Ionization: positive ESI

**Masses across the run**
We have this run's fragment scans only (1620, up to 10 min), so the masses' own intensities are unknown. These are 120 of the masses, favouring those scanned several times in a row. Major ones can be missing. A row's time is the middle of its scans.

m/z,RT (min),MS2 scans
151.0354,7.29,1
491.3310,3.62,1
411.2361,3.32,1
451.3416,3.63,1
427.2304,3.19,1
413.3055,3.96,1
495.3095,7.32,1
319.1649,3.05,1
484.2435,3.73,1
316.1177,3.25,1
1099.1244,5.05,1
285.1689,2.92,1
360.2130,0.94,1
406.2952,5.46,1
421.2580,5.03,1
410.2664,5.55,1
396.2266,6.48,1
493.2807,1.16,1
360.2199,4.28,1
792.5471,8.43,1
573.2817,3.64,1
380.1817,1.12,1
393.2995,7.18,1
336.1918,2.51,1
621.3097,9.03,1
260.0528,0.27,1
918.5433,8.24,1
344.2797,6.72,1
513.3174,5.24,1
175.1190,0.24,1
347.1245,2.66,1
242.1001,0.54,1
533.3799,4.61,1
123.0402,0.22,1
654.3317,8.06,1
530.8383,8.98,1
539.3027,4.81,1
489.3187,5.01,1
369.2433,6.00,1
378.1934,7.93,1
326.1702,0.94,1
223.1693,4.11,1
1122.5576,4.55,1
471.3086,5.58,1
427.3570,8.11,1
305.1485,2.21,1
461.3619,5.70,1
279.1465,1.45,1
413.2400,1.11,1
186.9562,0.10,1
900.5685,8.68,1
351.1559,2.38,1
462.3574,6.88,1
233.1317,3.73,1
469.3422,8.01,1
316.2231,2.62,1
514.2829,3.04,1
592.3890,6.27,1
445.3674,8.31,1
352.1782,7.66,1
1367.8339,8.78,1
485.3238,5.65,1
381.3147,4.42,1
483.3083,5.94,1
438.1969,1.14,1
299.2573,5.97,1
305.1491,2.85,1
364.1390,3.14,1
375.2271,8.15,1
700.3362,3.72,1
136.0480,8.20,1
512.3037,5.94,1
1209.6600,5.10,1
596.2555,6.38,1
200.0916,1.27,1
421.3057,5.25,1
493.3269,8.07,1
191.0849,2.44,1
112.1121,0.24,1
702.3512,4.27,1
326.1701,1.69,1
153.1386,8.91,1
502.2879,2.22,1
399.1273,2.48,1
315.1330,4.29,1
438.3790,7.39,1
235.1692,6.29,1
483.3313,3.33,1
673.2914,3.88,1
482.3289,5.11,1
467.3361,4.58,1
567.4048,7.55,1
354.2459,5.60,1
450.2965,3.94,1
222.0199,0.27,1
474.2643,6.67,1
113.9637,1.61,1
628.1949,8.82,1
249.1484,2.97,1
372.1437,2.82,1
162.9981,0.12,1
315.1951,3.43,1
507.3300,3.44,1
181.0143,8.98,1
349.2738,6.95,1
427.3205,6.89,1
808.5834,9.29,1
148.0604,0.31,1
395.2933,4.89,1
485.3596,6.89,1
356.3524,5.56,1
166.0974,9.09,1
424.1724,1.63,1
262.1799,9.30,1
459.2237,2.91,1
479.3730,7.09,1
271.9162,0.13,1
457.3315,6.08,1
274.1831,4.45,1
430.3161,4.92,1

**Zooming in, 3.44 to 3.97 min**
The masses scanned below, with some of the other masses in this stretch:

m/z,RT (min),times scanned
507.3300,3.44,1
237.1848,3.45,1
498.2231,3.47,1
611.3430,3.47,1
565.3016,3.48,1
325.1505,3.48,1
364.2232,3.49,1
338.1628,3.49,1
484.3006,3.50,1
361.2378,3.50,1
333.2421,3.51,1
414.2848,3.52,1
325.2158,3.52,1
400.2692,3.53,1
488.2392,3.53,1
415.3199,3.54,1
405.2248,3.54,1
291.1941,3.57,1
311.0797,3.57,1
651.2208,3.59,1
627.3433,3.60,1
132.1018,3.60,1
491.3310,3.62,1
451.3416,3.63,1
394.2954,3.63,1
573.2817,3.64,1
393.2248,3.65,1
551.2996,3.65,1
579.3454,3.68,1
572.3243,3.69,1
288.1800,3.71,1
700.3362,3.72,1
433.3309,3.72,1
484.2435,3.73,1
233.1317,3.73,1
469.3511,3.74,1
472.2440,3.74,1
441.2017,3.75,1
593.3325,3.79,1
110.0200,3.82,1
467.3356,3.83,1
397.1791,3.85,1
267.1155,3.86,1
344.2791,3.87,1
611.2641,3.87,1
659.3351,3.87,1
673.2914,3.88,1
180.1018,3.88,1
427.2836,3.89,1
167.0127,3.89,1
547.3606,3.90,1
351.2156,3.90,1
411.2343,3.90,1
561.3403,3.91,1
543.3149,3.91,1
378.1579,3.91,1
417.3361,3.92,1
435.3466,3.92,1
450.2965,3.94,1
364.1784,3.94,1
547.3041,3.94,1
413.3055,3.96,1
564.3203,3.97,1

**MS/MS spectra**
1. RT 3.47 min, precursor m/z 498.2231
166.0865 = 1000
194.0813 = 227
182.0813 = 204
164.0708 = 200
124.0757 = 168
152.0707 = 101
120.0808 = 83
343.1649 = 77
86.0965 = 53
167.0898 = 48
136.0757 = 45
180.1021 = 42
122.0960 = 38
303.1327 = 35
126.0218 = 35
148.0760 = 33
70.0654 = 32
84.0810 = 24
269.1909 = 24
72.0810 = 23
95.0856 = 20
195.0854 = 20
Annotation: Fragments with one fitting formula: 152.0707 C8H10NO2+, 124.0757 C7H10NO+, 120.0808 C8H10N+, 86.0965 C5H12N+. Ranked ion formulas (unconfirmed): C26H32N3O7+ 0.39.

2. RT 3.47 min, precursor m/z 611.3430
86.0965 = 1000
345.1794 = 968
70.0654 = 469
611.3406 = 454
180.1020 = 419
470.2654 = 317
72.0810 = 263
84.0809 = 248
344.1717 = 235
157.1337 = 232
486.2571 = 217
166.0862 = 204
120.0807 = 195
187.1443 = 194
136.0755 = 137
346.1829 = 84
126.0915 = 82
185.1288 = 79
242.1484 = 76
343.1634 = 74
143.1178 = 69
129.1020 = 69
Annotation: C33H47N4O7+; most likely C33H46N4O7 as [M+H]+. No structure assigned.
Peaks: 70.0654: C4H8N+; 72.0810: C4H10N+; 84.0809: C5H10N+; 86.0965: C5H12N+; 120.0807: C8H10N+; 126.0915: C7H12NO+; 129.1020: C6H13N2O+; 136.0755: C8H10NO+; 143.1178: C7H15N2O+; 157.1337: C8H17N2O+; 166.0862: C9H12NO2+; 180.1020: C10H14NO2+; 185.1288: C9H17N2O2+; 187.1443: C9H19N2O2+; 344.1717: C16H26NO7+; 345.1794: C19H25N2O4+; 470.2654: C26H36N3O5+; 611.3406: C33H47N4O7+ precursor

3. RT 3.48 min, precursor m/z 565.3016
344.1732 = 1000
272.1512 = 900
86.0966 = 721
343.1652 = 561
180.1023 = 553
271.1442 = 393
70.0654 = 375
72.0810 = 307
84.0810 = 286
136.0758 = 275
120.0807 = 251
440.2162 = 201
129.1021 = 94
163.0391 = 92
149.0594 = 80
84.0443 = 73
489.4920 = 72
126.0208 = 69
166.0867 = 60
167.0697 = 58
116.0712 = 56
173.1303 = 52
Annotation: Fragments with one fitting formula: 136.0758 C8H10NO+, 120.0807 C8H10N+, 116.0712 C5H10NO2+, 86.0966 C5H12N+, 84.0810 C5H10N+, 84.0443 C4H6NO+, 72.0810 C4H10N+, 70.0654 C4H8N+.

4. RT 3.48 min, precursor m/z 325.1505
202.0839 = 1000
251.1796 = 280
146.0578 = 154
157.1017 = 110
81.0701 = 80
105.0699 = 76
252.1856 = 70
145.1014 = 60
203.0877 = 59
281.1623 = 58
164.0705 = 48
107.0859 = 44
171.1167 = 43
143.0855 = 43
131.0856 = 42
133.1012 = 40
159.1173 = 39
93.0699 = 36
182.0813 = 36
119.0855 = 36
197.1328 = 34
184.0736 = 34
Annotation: Tentative composition C17H22N2NaO3+. This scan alone may not settle the call.
Peaks: 81.0701: C6H9+; 105.0699: C8H9+; 107.0859: C8H11+; 131.0856: C10H11+; 143.0855: C11H11+; 145.1014: C11H13+; 146.0578: C7H9NNaO+; 157.1017: C12H13+; 164.0705: C9H10NO2+; 171.1167: C13H15+; 202.0839: C10H13NNaO2+; 281.1623: C16H22N2NaO+ (CO2 lost)

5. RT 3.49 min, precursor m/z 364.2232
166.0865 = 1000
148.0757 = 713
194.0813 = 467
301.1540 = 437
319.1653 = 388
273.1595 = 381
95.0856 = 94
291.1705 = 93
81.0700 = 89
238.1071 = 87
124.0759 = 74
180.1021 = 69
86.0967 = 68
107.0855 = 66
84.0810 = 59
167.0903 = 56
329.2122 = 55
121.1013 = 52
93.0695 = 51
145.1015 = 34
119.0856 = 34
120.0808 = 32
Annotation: Mass differences fit C2H7N to 319.1653, C3H9NO2 to 273.1595. Ranked ion formulas (unconfirmed): C19H30N3O4+ 0.66. If right, neutral C19H29N3O4, [M+H]+. Under C19H30N3O4+: fragment formulas: 319.1653 C17H23N2O4+, 301.1540 C17H21N2O3+, 291.1705 C16H23N2O3+, 273.1595 C16H21N2O2+, 238.1071 C12H16NO4+, 194.0813 C10H12NO3+, 180.1021 C10H14NO2+, 166.0865 C9H12NO2+, 148.0757 C9H10NO+, 124.0759 C7H10NO+, 121.1013 C9H13+, 107.0855 C8H11+, 95.0856 C7H11+, 93.0695 C7H9+, 86.0967 C5H12N+, 84.0810 C5H10N+, 81.0700 C6H9+.

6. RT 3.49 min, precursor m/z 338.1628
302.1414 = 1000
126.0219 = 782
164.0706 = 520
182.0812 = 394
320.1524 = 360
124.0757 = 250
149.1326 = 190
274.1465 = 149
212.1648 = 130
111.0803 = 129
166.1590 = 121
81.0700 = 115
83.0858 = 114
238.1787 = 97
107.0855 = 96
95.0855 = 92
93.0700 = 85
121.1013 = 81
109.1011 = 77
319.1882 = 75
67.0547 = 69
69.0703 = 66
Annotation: Mass differences fit H2O to 320.1524, 2 H2O to 302.1414, CH2O2 + H2O to 274.1465. Ranked ion formulas (unconfirmed): C14H28NO6S+ 0.82; C17H25ClN3O2+ 0.17. If right, neutral C14H27NO6S, [M+H]+. Under C14H28NO6S+: peaks explained: 320.1524 C14H26NO5S+, 302.1414 C14H24NO4S+, 274.1465 C13H24NO3S+, 212.1648 C12H22NO2+, 182.0812 C9H12NO3+, 166.1590 C11H20N+, 164.0706 C9H10NO2+, 149.1326 C11H17+, 126.0219 C2H8NO3S+, 124.0757 C7H10NO+, 121.1013 C9H13+, 111.0803 C7H11O+, 109.1011 C8H13+, 107.0855 C8H11+, 95.0855 C7H11+, 93.0700 C7H9+, 83.0858 C6H11+, 81.0700 C6H9+, 69.0703 C5H9+, 67.0547 C5H7+.

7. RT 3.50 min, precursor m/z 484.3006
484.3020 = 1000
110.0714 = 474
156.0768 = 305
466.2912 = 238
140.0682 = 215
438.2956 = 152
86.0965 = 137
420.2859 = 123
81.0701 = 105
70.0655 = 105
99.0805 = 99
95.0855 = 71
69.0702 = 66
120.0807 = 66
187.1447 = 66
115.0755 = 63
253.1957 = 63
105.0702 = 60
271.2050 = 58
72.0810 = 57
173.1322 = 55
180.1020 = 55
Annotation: C24H42N3O7+; most likely C24H41N3O7 as [M+H]+. No structure assigned. Class: Carboxylic acids and derivatives. This scan alone may not settle the call.
Peaks: 69.0702: C5H9+; 70.0655: C4H8N+; 72.0810: C4H10N+; 81.0701: C6H9+; 86.0965: C5H12N+; 95.0855: C7H11+; 99.0805: C6H11O+; 105.0702: C8H9+; 110.0714: C5H8N3+; 115.0755: C6H11O2+; 120.0807: C8H10N+; 156.0768: C6H10N3O2+; 173.1322: C13H17+; 180.1020: C10H14NO2+; 187.1447: C9H19N2O2+; 253.1957: C19H25+; 271.2050: C19H27O+; 420.2859: C23H38N3O4+ (CH2O2 + H2O lost); 438.2956: C23H40N3O5+ (CH2O2 lost); 466.2912: C24H40N3O6+ (H2O lost); 484.3020: C24H42N3O7+ precursor

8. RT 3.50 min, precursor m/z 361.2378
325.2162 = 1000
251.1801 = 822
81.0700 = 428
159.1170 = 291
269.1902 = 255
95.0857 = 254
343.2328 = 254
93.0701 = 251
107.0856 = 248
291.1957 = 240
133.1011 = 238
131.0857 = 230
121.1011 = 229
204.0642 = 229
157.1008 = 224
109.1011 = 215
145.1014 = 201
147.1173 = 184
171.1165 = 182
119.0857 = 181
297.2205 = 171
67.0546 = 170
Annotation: Mass differences fit 2 H2O to 325.2162. Fragments with one fitting formula: 171.1165 C13H15+, 159.1170 C12H15+, 157.1008 C12H13+, 147.1173 C11H15+, 145.1014 C11H13+, 133.1011 C10H13+, 131.0857 C10H11+, 121.1011 C9H13+, 119.0857 C9H11+, 109.1011 C8H13+, 107.0856 C8H11+, 95.0857 C7H11+, 93.0701 C7H9+, 81.0700 C6H9+, 67.0546 C5H7+.

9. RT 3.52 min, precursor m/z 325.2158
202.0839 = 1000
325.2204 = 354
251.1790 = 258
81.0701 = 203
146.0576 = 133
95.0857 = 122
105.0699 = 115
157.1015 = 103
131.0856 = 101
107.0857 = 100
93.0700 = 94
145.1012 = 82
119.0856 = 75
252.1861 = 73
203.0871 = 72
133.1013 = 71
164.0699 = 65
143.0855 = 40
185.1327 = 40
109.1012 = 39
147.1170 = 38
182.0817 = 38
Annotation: Tentative composition C22H29O2+.

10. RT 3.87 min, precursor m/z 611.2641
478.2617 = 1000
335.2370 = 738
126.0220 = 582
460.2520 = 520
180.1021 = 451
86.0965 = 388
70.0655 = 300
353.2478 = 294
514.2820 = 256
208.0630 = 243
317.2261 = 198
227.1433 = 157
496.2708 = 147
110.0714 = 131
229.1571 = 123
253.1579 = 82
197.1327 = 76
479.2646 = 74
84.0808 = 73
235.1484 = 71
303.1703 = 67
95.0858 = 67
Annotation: Fragments with one fitting formula: 110.0714 C5H8N3+, 95.0858 C7H11+, 86.0965 C5H12N+, 84.0808 C5H10N+, 70.0655 C4H8N+.

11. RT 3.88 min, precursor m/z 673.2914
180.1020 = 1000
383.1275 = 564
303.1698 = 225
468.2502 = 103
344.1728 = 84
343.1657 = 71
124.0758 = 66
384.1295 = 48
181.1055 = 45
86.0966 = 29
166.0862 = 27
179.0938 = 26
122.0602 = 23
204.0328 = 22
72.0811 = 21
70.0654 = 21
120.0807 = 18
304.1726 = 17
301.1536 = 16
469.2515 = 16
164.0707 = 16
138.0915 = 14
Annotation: Fragments with one fitting formula: 124.0758 C7H10NO+. Ranked ion formulas (unconfirmed): C29H45N4O14+ 0.08.

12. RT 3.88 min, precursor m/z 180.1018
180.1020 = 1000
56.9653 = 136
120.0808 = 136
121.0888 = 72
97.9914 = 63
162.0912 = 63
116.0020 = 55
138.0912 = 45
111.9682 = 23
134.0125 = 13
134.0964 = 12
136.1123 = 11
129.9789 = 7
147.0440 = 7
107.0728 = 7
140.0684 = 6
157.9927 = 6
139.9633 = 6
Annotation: Composition C10H14NO2+; not identified further.
Peaks: 120.0808: C8H10N+ (C2H4O2 lost); 121.0888: C8H11N+•; 134.0964: C9H12N+ (CH2O2 lost); 136.1123: C9H14N+ (CO2 lost); 138.0912: C8H12NO+ (C2H2O lost); 162.0912: C10H12NO+ (H2O lost); 180.1020: C10H14NO2+ precursor

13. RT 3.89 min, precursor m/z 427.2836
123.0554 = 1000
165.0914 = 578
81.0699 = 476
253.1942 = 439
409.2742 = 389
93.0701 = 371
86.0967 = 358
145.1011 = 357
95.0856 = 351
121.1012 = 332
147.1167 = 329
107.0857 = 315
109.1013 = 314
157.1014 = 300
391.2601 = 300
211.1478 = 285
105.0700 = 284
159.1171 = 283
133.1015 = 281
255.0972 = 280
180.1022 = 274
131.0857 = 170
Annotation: Mass differences fit H2O to 409.2742. Fragments with one fitting formula: 159.1171 C12H15+, 157.1014 C12H13+, 147.1167 C11H15+, 145.1011 C11H13+, 133.1015 C10H13+, 131.0857 C10H11+, 123.0554 C6H7N2O+, 121.1012 C9H13+, 109.1013 C8H13+, 107.0857 C8H11+, 105.0700 C8H9+, 95.0856 C7H11+, 93.0701 C7H9+, 86.0967 C5H12N+, 81.0699 C6H9+.

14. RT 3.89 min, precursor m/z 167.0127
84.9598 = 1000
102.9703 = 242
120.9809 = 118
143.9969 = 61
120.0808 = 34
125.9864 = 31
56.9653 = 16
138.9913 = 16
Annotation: Likely inorganic or metal-containing ion.

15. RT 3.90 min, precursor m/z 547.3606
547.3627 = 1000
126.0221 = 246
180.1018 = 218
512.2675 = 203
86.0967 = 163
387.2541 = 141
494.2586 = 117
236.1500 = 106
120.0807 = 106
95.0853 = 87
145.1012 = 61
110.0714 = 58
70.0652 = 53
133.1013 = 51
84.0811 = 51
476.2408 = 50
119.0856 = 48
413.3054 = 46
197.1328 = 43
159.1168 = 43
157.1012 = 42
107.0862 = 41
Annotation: Fragments with one fitting formula: 159.1168 C12H15+, 157.1012 C12H13+, 145.1012 C11H13+, 133.1013 C10H13+, 120.0807 C8H10N+, 119.0856 C9H11+, 110.0714 C5H8N3+, 107.0862 C8H11+, 95.0853 C7H11+, 86.0967 C5H12N+, 84.0811 C5H10N+, 70.0652 C4H8N+.

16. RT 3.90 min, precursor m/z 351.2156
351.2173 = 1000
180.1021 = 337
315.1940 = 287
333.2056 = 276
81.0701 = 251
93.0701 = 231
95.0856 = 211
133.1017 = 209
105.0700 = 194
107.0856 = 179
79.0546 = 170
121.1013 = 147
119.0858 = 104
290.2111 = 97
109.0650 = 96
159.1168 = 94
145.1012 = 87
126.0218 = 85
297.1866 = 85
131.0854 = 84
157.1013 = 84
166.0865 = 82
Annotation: Composition C20H31O5+; not identified further.
Peaks: 79.0546: C6H7+; 81.0701: C6H9+; 93.0701: C7H9+; 95.0856: C7H11+; 105.0700: C8H9+; 107.0856: C8H11+; 109.0650: C7H9O+; 119.0858: C9H11+; 121.1013: C9H13+; 131.0854: C10H11+; 133.1017: C10H13+; 145.1012: C11H13+; 157.1013: C12H13+; 159.1168: C12H15+; 333.2056: C20H29O4+ (H2O lost); 351.2173: C20H31O5+ precursor
Ranked candidates for C20H30O5 [M+H]+: CC1C2=CC(=O)OC2(O)CC2C1C(O)CC1C(C)(CO)CCCC21C: 0.09; not listed: 0.91

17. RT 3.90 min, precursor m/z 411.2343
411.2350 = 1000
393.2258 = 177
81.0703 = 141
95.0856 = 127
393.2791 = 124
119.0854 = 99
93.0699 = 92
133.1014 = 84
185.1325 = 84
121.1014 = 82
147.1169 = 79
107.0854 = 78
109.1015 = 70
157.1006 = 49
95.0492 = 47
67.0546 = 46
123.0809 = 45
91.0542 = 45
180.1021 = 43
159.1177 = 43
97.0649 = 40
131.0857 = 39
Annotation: Tentative composition C20H36NaO7+. This ion alone may not settle the call.
Peaks: 67.0546: C5H7+; 81.0703: C6H9+; 91.0542: C7H7+; 93.0699: C7H9+; 95.0492: C6H7O+; 95.0856: C7H11+; 97.0649: C6H9O+; 107.0854: C8H11+; 109.1015: C8H13+; 119.0854: C9H11+; 121.1014: C9H13+; 123.0809: C8H11O+; 131.0857: C10H11+; 133.1014: C10H13+; 147.1169: C11H15+; 157.1006: C12H13+; 159.1177: C12H15+; 185.1325: C14H17+; 393.2258: C20H34NaO6+ (H2O lost); 411.2350: C20H36NaO7+ precursor

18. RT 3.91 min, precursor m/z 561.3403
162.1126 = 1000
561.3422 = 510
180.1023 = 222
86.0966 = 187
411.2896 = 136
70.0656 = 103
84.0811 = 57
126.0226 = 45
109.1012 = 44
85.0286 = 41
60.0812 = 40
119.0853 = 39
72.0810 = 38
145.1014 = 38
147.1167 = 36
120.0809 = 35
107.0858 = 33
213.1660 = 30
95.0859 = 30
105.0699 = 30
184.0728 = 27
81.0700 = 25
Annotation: Fragments with one fitting formula: 162.1126 C7H16NO3+, 86.0966 C5H12N+, 84.0811 C5H10N+, 70.0656 C4H8N+.

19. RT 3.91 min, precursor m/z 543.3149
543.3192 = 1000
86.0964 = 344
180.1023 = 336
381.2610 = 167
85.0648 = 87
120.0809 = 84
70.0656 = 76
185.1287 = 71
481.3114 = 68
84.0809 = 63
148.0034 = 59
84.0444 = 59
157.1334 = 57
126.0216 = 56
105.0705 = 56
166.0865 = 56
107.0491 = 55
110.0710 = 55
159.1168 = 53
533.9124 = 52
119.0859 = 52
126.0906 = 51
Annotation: Mass differences fit C6H10O5 to 381.2610. Fragments with one fitting formula: 159.1168 C12H15+, 120.0809 C8H10N+, 119.0859 C9H11+, 110.0710 C5H8N3+, 107.0491 C7H7O+, 105.0705 C8H9+, 86.0964 C5H12N+, 85.0648 C5H9O+, 84.0809 C5H10N+, 84.0444 C4H6NO+, 70.0656 C4H8N+.

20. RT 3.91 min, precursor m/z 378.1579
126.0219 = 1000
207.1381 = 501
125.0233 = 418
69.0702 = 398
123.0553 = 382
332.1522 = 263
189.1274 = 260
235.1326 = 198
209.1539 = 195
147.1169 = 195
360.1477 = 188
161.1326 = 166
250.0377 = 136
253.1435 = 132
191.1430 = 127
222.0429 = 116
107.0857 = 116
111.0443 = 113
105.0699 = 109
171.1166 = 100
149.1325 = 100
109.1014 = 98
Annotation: Mass differences fit H2O to 360.1477, CH2O2 to 332.1522. Ranked ion formulas (unconfirmed): C16H28NO7S+ 0.61; C19H25ClN3O3+ 0.26; C18H25N3O4P+ 0.12. If right, neutral C16H27NO7S, [M+H]+. Under C16H28NO7S+: assigned ions: 360.1477 C16H26NO6S+, 332.1522 C15H26NO5S+, 253.1435 C14H21O4+, 250.0377 C8H12NO6S+, 235.1326 C14H19O3+, 222.0429 C7H12NO5S+, 209.1539 C13H21O2+, 207.1381 C13H19O2+, 191.1430 C13H19O+, 189.1274 C13H17O+, 171.1166 C13H15+, 161.1326 C12H17+, 149.1325 C11H17+, 147.1169 C11H15+, 126.0219 C2H8NO3S+, 125.0233 C6H5O3+, 111.0443 C6H7O2+, 109.1014 C8H13+, 107.0857 C8H11+, 105.0699 C8H9+, 69.0702 C5H9+.

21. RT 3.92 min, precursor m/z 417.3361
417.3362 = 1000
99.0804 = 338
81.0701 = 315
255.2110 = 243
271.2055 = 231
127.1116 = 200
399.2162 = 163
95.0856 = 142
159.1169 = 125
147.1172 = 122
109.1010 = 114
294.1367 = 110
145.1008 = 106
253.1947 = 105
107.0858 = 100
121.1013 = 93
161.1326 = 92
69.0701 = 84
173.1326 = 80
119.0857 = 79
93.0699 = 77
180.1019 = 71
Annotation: Fragments with one fitting formula: 173.1326 C13H17+, 161.1326 C12H17+, 159.1169 C12H15+, 147.1172 C11H15+, 145.1008 C11H13+, 127.1116 C8H15O+, 121.1013 C9H13+, 119.0857 C9H11+, 109.1010 C8H13+, 107.0858 C8H11+, 99.0804 C6H11O+, 95.0856 C7H11+, 93.0699 C7H9+, 81.0701 C6H9+, 69.0701 C5H9+.

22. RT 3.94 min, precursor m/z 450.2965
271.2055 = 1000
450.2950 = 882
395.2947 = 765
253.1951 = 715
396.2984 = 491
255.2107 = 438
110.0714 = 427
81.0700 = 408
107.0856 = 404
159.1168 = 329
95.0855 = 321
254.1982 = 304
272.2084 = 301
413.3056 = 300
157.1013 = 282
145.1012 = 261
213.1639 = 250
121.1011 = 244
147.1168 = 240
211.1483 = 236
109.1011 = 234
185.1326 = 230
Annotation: C24H40N3O5+; most likely C24H39N3O5 as [M+H]+. No structure assigned. Class: Carboxylic acids and derivatives. This scan alone may not settle the call.
Peaks: 81.0700: C6H9+; 95.0855: C7H11+; 107.0856: C8H11+; 109.1011: C8H13+; 110.0714: C5H8N3+; 121.1011: C9H13+; 145.1012: C11H13+; 147.1168: C11H15+; 157.1013: C12H13+; 159.1168: C12H15+; 185.1326: C14H17+; 211.1483: C16H19+; 213.1639: C16H21+; 253.1951: C19H25+; 255.2107: C19H27+; 271.2055: C19H27O+; 396.2984: C22H40N2O4+•; 450.2950: C24H40N3O5+ precursor

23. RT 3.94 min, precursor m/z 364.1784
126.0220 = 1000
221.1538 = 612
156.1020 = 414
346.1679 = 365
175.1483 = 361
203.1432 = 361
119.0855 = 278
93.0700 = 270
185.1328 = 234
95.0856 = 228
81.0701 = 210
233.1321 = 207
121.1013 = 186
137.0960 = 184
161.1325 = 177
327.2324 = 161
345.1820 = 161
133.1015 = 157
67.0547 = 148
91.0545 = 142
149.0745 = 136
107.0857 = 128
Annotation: Tentatively the lipid FA 14:2;O2 amide of taurine (C16H29NO6S, [M+H]+).
Peaks: 67.0547: C5H7+; 81.0701: C6H9+; 91.0545: C7H7+; 93.0700: C7H9+; 95.0856: C7H11+; 107.0857: C8H11+; 119.0855: C9H11+; 121.1013: C9H13+; 126.0220: C2H8NO3S+; 133.1015: C10H13+; 137.0960: C9H13O+; 156.1020: C8H14NO2+; 161.1325: C12H17+; 175.1483: C13H19+; 185.1328: C14H17+; 203.1432: C14H19O+; 221.1538: C14H21O2+; 346.1679: C16H28NO5S+ (H2O lost)

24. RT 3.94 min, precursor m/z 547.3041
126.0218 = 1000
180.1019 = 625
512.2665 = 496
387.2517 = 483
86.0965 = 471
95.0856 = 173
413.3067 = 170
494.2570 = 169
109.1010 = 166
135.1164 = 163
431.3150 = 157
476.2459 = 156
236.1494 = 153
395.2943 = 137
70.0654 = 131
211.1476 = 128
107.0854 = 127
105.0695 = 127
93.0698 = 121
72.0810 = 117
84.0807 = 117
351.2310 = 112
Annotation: Tentative composition C26H47N2O8S+. This ion alone may not settle the call.
Peaks: 70.0654: C4H8N+; 72.0810: C4H10N+; 84.0807: C5H10N+; 86.0965: C5H12N+; 93.0698: C7H9+; 95.0856: C7H11+; 105.0695: C8H9+; 107.0854: C8H11+; 109.1010: C8H13+; 126.0218: C2H8NO3S+; 135.1164: C10H15+; 180.1019: C10H14NO2+; 211.1476: C16H19+; 236.1494: C10H22NO5+; 387.2517: C24H35O4+; 395.2943: C19H43N2O4S+; 413.3067: C24H45O3S+; 476.2459: C26H38NO5S+; 494.2570: C26H40NO6S+ (2 H2O + NH3 lost); 512.2665: C26H42NO7S+ (H2O + NH3 lost)

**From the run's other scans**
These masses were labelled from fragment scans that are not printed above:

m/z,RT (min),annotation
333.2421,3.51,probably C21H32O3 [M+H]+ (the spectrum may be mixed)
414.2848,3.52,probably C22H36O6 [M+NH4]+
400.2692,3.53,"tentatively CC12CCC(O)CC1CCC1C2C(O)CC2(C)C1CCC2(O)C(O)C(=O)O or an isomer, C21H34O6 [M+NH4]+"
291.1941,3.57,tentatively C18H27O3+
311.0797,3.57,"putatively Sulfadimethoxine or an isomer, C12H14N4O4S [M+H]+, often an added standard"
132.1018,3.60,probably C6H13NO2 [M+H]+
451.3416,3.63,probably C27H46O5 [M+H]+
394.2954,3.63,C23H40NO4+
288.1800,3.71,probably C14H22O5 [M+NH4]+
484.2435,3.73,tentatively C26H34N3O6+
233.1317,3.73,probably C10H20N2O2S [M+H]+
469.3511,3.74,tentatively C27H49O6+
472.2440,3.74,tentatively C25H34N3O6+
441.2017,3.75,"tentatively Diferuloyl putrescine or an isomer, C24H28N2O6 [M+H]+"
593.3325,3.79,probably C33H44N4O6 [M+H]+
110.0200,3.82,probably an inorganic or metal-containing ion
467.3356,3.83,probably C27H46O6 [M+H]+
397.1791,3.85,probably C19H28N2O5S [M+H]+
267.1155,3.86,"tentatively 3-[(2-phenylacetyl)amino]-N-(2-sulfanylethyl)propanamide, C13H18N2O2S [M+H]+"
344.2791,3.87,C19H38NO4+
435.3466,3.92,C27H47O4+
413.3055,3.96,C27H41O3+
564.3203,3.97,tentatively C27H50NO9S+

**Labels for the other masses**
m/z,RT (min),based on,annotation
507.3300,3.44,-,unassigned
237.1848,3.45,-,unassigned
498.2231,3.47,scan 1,unassigned
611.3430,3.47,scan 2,probably C33H46N4O7 [M+H]+
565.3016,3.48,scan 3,unassigned
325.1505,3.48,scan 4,tentatively C17H22N2NaO3+
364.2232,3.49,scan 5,unassigned
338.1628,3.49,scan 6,unassigned
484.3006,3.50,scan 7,probably C24H41N3O7 [M+H]+
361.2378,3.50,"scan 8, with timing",probably [M+H-2H2O]+ of the molecule that gives 414.2848 (C22H36O6)
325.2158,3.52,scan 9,tentatively C22H29O2+
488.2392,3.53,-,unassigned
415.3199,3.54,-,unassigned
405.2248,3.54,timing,probably [M+Na]+ of the molecule that gives 400.2692 (C21H34O6)
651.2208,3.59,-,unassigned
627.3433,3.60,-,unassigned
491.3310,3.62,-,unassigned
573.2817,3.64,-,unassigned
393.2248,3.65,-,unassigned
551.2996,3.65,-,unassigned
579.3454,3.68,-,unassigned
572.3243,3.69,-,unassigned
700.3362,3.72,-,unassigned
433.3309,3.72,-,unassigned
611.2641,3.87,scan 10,unassigned
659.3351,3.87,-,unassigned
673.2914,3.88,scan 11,unassigned
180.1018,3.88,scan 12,C10H14NO2+
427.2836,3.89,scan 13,unassigned
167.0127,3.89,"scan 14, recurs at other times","probably an inorganic or metal-containing ion (perhaps background, or a peak's tail)"
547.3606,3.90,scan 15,unassigned
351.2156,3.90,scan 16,C20H31O5+
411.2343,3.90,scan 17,tentatively C20H36NaO7+
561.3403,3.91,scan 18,unassigned
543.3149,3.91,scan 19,unassigned
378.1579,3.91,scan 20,unassigned
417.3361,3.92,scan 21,unassigned
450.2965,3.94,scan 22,probably C24H39N3O5 [M+H]+
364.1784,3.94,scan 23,"tentatively FA 14:2;O2 amide of taurine, C16H29NO6S [M+H]+"
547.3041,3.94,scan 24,tentatively C26H47N2O8S+

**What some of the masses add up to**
- At 3.52 min, 2 masses probably come from one molecule, C22H36O6: 414.2848 [M+NH4]+ and 361.2378 [M+H-2H2O]+.
- At 3.53 min, 2 masses probably come from one molecule, tentatively CC12CCC(O)CC1CCC1C2C(O)CC2(C)C1CCC2(O)C(O)C(=O)O or an isomer (C21H34O6): 400.2692 [M+NH4]+ and 405.2248 [M+Na]+.